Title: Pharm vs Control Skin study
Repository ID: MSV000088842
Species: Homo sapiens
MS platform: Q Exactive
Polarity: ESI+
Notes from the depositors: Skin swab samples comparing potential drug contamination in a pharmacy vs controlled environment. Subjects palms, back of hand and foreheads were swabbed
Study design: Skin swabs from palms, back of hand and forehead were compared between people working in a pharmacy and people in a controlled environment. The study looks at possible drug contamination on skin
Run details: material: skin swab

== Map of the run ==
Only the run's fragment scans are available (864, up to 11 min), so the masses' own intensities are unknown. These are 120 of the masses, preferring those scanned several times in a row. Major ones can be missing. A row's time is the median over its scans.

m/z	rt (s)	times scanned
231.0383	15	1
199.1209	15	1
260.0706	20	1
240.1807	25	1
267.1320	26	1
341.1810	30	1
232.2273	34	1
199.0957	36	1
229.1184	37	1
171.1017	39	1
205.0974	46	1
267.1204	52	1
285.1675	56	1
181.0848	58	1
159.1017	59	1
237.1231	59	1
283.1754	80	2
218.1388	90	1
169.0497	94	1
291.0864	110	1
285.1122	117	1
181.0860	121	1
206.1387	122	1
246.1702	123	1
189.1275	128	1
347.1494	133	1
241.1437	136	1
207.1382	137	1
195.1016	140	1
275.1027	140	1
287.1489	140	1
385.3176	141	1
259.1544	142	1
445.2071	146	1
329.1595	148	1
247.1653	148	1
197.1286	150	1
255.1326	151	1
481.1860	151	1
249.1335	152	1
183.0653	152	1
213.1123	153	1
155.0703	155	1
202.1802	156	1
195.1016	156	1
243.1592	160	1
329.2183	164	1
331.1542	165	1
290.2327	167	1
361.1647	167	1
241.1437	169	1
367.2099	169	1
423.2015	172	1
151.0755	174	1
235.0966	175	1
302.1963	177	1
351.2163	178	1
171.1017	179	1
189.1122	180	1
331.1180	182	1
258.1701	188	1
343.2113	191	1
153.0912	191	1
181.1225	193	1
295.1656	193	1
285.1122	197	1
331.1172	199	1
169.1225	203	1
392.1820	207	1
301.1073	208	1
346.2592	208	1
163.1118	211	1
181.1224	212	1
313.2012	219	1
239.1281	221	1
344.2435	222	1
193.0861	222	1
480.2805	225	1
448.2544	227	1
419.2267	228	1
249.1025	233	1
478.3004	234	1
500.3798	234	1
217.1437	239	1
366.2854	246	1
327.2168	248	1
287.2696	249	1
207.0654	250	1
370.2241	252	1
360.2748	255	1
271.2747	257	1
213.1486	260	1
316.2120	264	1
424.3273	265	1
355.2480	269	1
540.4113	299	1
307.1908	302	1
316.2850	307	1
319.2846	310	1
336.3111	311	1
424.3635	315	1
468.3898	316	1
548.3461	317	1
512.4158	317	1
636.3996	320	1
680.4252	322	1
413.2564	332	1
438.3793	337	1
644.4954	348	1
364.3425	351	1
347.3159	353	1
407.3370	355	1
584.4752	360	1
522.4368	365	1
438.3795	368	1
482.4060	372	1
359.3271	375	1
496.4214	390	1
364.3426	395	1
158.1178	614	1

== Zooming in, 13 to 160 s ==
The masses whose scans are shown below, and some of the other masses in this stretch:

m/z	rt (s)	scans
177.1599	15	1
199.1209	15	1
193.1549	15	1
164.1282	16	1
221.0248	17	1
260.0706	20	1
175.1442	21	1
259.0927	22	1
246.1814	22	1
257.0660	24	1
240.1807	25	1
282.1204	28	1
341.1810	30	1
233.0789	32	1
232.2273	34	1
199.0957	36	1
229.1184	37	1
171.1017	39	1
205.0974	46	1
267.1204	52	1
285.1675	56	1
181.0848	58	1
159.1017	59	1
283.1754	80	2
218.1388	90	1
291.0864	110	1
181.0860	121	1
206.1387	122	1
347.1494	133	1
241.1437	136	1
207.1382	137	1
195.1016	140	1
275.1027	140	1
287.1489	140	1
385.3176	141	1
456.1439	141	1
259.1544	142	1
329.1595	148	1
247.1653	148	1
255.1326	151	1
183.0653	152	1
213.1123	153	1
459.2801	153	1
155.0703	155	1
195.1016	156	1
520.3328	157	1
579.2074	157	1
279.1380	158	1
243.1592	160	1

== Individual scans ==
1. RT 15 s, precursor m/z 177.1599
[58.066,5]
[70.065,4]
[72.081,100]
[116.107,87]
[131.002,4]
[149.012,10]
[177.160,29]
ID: Ion C8H21N2O2+, likely [M+H]+ of C8H20N2O2; structure open.
Assigned peaks: 177.160 = C8H21N2O2+ precursor; 116.107 = C6H14NO+ (C2H7NO lost); 72.081 = C4H10N+ (C4H11NO2 lost); 70.065 = C4H8N+; 58.066 = C3H8N+ (C5H13NO2 lost)

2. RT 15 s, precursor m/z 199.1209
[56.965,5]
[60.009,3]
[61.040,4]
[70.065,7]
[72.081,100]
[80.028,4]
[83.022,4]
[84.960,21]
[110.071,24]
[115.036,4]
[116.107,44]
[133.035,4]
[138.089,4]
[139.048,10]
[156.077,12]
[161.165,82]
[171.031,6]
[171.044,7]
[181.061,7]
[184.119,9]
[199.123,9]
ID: [M+K]+ of C8H20N2O; best candidate, uncertain: 2-[2-(dimethylamino)ethoxy]-N,N-dimethylethanamine, CN(C)CCOCCN(C)C. Another ion of the same compound would help confirm this.
Assigned peaks: 199.123 = C8H20KN2O+ precursor; 116.107 = C6H14NO+ (C2H6KN lost); 72.081 = C4H10N+ (C4H10KNO lost); 70.065 = C4H8N+

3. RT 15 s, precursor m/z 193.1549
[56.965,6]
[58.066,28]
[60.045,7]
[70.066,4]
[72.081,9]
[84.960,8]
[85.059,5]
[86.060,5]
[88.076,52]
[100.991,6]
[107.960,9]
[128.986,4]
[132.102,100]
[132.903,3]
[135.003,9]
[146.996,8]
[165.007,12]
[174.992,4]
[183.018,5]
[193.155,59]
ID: Ion C8H21N2O3+, likely [M+H]+ of C8H20N2O3; structure open.
Assigned peaks: 193.155 = C8H21N2O3+ precursor; 132.102 = C6H14NO2+ (C2H7NO lost); 88.076 = C4H10NO+ (C4H11NO2 lost); 86.060 = C4H8NO+; 72.081 = C4H10N+ (C4H11NO3 lost); 70.066 = C4H8N+; 60.045 = C2H6NO+ (C6H15NO2 lost); 58.066 = C3H8N+ (C5H13NO3 lost)

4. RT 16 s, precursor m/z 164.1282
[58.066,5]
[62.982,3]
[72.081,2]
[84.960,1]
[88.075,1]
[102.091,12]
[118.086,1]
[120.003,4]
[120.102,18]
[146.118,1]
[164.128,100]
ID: Ion formula C7H18NO3+; adduct and structure open.
Assigned peaks: 164.128 = C7H18NO3+ precursor; 146.118 = C7H16NO2+ (H2O lost); 120.102 = C5H14NO2+ (C2H4O lost); 102.091 = C5H12NO+ (C2H6O2 lost); 88.075 = C4H10NO+ (C3H8O2 lost); 72.081 = C4H10N+ (C3H8O3 lost); 58.066 = C3H8N+ (C4H10O3 lost)

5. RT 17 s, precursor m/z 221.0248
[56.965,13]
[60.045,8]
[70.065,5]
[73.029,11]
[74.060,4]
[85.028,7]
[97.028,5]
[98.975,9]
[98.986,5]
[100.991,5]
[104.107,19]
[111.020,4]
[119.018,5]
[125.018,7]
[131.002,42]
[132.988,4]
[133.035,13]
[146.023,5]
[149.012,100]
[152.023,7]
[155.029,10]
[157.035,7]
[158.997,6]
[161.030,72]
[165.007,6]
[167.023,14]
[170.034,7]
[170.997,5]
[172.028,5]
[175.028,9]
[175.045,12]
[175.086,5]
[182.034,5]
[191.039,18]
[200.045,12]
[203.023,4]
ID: Likely metal adduct ion.

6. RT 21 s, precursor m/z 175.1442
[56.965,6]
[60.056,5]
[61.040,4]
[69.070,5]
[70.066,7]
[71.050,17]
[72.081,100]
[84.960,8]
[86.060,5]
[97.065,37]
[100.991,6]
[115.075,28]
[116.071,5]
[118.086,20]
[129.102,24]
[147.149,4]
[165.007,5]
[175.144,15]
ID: Ion C8H19N2O2+, likely [M+H]+ of C8H18N2O2; structure open.
Chance of each structure for C8H18N2O2 [M+H]+: CC(O)CC(=O)NCCCCN (in silico), p=0.13; none of these, p=0.87
Assigned peaks: 175.144 = C8H19N2O2+ precursor; 129.102 = C6H13N2O+ (C2H6O lost); 118.086 = C5H12NO2+ (C3H7N lost); 116.071 = C5H10NO2+ (C3H9N lost); 115.075 = C6H11O2+ (C2H8N2 lost); 97.065 = C6H9O+; 86.060 = C4H8NO+ (C4H11NO lost); 72.081 = C4H10N+ (C4H9NO2 lost); 71.050 = C4H7O+ (C4H12N2O lost); 70.066 = C4H8N+ (C4H11NO2 lost); 69.070 = C5H9+ (C3H10N2O2 lost)

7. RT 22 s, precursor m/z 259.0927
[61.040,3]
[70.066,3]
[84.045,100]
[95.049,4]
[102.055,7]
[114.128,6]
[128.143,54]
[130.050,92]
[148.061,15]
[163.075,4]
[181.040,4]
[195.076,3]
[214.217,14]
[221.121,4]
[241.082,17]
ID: Ion formula C10H15N2O6+; adduct and structure open.
Assigned peaks: 241.082 = C10H13N2O5+ (H2O lost); 148.061 = C5H10NO4+ (C5H5NO2 lost); 130.050 = C5H8NO3+ (C5H7NO3 lost); 102.055 = C4H8NO2+ (C6H7NO4 lost); 95.049 = C6H7O+ (C4H8N2O5 lost); 84.045 = C4H6NO+ (C6H9NO5 lost)

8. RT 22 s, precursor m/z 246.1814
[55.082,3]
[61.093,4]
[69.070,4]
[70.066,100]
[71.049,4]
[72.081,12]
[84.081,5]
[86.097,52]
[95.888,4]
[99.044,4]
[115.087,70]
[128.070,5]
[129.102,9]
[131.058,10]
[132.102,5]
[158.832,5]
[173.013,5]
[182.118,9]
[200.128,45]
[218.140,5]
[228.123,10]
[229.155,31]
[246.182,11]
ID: Ion C11H24N3O3+, likely [M+H]+ of C11H23N3O3; structure open. Likely class: Carboxylic acids and derivatives.
Chance of each structure for C11H23N3O3 [M+H]+: 2-[[(2R)-2,5-diaminopentanoyl]amino]-4-methylpentanoic acid, CC(C)CC(NC(=O)C(N)CCCN)C(=O)O (in silico), p=0.12; 2-[[(2S)-2,5-diaminopentanoyl]amino]-3-methylpentanoic acid, CCC(C)C(NC(=O)C(N)CCCN)C(=O)O (in silico), p=0.07; none of these, p=0.81
Assigned peaks: 246.182 = C11H24N3O3+ precursor; 229.155 = C11H21N2O3+ (NH3 lost); 200.128 = C10H18NO3+ (CH6N2 lost); 182.118 = C10H16NO2+; 132.102 = C6H14NO2+ (C5H10N2O lost); 129.102 = C6H13N2O+ (C5H11NO2 lost); 128.070 = C6H10NO2+ (C5H14N2O lost); 115.087 = C5H11N2O+ (C6H13NO2 lost); 99.044 = C5H7O2+ (C6H17N3O lost); 86.097 = C5H12N+ (C6H12N2O3 lost); 84.081 = C5H10N+ (C6H14N2O3 lost); 72.081 = C4H10N+ (C7H14N2O3 lost); 70.066 = C4H8N+ (C7H16N2O3 lost)

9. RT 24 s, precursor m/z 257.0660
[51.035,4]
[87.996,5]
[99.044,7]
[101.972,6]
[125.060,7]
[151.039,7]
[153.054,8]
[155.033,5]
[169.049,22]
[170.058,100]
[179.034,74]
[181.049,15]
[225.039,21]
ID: Ion C11H13O7+, likely [M+H]+ of C11H12O7; structure open.
Assigned peaks: 225.039 = C10H9O6+ (CH4O lost); 181.049 = C9H9O4+ (C2H4O3 lost); 179.034 = C9H7O4+ (C2H6O3 lost); 170.058 = C8H10O4+•; 169.049 = C8H9O4+ (C3H4O3 lost); 153.054 = C8H9O3+ (C3H4O4 lost); 151.039 = C8H7O3+ (C3H6O4 lost); 125.060 = C7H9O2+ (C4H4O5 lost); 99.044 = C5H7O2+ (C6H6O5 lost)

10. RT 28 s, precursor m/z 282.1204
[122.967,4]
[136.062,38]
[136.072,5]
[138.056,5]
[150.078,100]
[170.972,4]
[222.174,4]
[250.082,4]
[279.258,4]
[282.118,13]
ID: Ion formula probably C11H16N5O4+.
Assigned peaks: 282.118 = C11H16N5O4+ precursor; 150.078 = C6H8N5+ (C5H8O4 lost); 138.056 = C7H8NO2+ (C4H8N4O2 lost); 136.072 = C3H10N3O3+ (C8H6N2O lost); 136.062 = C5H6N5+ (C6H10O4 lost)

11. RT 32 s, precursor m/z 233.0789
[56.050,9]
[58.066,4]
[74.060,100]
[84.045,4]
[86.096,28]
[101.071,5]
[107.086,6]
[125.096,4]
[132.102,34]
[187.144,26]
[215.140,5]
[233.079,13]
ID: Small ions: 107.086 C8H11+, 86.096 C5H12N+, 74.060 C3H8NO+.

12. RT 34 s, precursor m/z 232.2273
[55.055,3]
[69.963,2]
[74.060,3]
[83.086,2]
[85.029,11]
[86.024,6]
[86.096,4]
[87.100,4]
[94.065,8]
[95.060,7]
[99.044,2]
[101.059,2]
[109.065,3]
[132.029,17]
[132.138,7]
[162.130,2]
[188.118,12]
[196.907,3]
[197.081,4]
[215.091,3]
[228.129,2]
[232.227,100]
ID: Small ions: 132.138 C7H18NO+, 86.096 C5H12N+, 74.060 C3H8NO+.

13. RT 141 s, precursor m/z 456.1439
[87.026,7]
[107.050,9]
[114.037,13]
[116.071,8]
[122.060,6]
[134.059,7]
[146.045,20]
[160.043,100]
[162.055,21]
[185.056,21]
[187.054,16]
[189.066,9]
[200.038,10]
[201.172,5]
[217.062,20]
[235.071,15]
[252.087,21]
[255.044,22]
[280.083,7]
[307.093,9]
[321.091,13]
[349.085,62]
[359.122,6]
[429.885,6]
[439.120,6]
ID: Ion formula probably C19H26N3O8S+.
Assigned peaks: 349.085 = C16H17N2O5S+ (C3H9NO3 lost); 321.091 = C15H17N2O4S+ (C4H9NO4 lost); 307.093 = C14H15N2O6+ (C5H11NO2S lost); 280.083 = C13H14NO6+ (C6H12N2O2S lost); 255.044 = C10H11N2O4S+; 252.087 = C12H14NO5+; 235.071 = C11H11N2O4+; 217.062 = C11H9N2O3+; 200.038 = C8H10NO3S+; 189.066 = C10H9N2O2+; 185.056 = C7H9N2O4+; 162.055 = C9H8NO2+; 160.043 = C6H10NO2S+; 146.045 = C5H8NO4+; 122.060 = C7H8NO+; 116.071 = C5H10NO2+; 114.037 = C5H8NS+; 107.050 = C7H7O+; 87.026 = C4H7S+

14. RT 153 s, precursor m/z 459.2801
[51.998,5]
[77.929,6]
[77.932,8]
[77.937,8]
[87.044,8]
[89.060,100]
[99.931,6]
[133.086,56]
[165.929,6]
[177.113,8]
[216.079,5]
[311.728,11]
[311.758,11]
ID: Likely decaethylene glycol, OCCOCCOCCOCCOCCOCCOCCOCCOCCOCCO (C20H42O11, [M+H]+).
Chance of each structure for C20H42O11 [M+H]+: decaethylene glycol, OCCOCCOCCOCCOCCOCCOCCOCCOCCOCCO, p=0.88; none of these, p=0.12
Assigned peaks: 177.113 = C8H17O4+; 133.086 = C6H13O3+; 89.060 = C4H9O2+; 87.044 = C4H7O2+

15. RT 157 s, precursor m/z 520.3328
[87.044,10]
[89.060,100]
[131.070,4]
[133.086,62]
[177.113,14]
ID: undecaethylene glycol, C22H46O12, [M+NH4]+, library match (level 2). SMILES OCCOCCOCCOCCOCCOCCOCCOCCOCCOCCOCCO.
Assigned peaks: 177.113 = C8H17O4+; 133.086 = C6H13O3+; 131.070 = C6H11O3+; 89.060 = C4H9O2+; 87.044 = C4H7O2+

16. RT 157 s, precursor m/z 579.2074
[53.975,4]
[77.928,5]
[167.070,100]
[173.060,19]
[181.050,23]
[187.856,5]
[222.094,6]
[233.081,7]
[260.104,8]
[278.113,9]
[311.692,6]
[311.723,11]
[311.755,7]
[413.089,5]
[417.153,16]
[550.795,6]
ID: Ion formula C28H35O13+; adduct and structure open.
Assigned peaks: 233.081 = C13H13O4+; 181.050 = C9H9O4+; 173.060 = C11H9O2+; 167.070 = C9H11O3+

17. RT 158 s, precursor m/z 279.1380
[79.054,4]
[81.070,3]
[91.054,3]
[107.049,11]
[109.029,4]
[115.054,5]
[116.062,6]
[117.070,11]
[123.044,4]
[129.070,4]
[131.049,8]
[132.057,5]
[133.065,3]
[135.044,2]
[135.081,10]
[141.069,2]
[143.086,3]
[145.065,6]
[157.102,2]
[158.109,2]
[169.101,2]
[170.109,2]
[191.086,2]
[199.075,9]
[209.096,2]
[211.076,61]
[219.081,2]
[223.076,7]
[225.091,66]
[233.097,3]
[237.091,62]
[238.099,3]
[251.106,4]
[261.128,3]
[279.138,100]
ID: Ion formula C19H19O2+; adduct and structure open.
Assigned peaks: 279.138 = C19H19O2+ precursor; 261.128 = C19H17O+ (H2O lost); 251.106 = C17H15O2+ (C2H4 lost); 237.091 = C16H13O2+ (C3H6 lost); 225.091 = C15H13O2+ (C4H6 lost); 223.076 = C15H11O2+ (C4H8 lost); 211.076 = C14H11O2+ (C5H8 lost); 199.075 = C13H11O2+ (C6H8 lost); 145.065 = C10H9O+ (C9H10O lost); 143.086 = C11H11+ (C8H8O2 lost); 135.081 = C9H11O+ (C10H8O lost); 133.065 = C9H9O+ (C10H10O lost); 131.049 = C9H7O+ (C10H12O lost); 129.070 = C10H9+ (C9H10O2 lost); 123.044 = C7H7O2+ (C12H12 lost); 117.070 = C9H9+ (C10H10O2 lost); 115.054 = C9H7+ (C10H12O2 lost); 109.029 = C6H5O2+ (C13H14 lost); 107.049 = C7H7O+ (C12H12O lost); 91.054 = C7H7+ (C12H12O2 lost); 81.070 = C6H9+ (C13H10O2 lost); 79.054 = C6H7+

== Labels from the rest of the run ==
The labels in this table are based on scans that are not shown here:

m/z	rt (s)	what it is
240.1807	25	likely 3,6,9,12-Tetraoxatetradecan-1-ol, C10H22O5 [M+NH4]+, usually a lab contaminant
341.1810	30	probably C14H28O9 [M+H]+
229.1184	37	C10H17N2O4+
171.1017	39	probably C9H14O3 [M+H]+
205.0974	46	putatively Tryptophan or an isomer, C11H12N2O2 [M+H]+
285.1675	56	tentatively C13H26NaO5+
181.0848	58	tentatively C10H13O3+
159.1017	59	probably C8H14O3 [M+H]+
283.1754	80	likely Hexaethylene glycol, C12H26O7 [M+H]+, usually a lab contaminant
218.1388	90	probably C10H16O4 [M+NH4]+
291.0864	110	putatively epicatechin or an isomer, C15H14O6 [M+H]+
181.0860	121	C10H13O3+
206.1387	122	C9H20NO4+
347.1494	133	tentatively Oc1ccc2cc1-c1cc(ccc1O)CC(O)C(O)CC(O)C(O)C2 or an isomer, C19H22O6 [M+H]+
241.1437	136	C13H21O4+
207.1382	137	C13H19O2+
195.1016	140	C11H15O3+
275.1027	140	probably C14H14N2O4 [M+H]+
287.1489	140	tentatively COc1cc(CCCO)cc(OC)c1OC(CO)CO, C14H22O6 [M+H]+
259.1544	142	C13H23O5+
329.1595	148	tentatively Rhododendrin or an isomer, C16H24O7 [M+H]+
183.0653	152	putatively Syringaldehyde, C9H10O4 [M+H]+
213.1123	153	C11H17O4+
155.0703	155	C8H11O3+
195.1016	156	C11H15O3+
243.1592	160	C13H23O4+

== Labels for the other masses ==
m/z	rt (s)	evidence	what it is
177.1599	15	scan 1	probably C8H20N2O2 [M+H]+
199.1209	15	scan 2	tentatively 2-[2-(dimethylamino)ethoxy]-N,N-dimethylethanamine, C8H20N2O [M+K]+, usually a lab contaminant
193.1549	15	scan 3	probably C8H20N2O3 [M+H]+
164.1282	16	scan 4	C7H18NO3+
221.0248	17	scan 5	probably a metal adduct ion
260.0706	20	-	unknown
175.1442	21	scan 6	probably C8H18N2O2 [M+H]+
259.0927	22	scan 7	C10H15N2O6+
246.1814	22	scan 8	probably C11H23N3O3 [M+H]+
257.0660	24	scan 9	probably C11H12O7 [M+H]+
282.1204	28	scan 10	tentatively C11H16N5O4+
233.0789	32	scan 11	unknown
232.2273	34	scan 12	unknown
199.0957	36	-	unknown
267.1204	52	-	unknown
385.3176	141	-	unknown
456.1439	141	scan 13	tentatively C19H26N3O8S+
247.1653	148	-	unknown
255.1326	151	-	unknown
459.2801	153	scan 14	likely decaethylene glycol, C20H42O11 [M+H]+, usually a lab contaminant
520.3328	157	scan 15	putatively undecaethylene glycol, C22H46O12 [M+NH4]+, usually a lab contaminant
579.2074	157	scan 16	C28H35O13+
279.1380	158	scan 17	C19H19O2+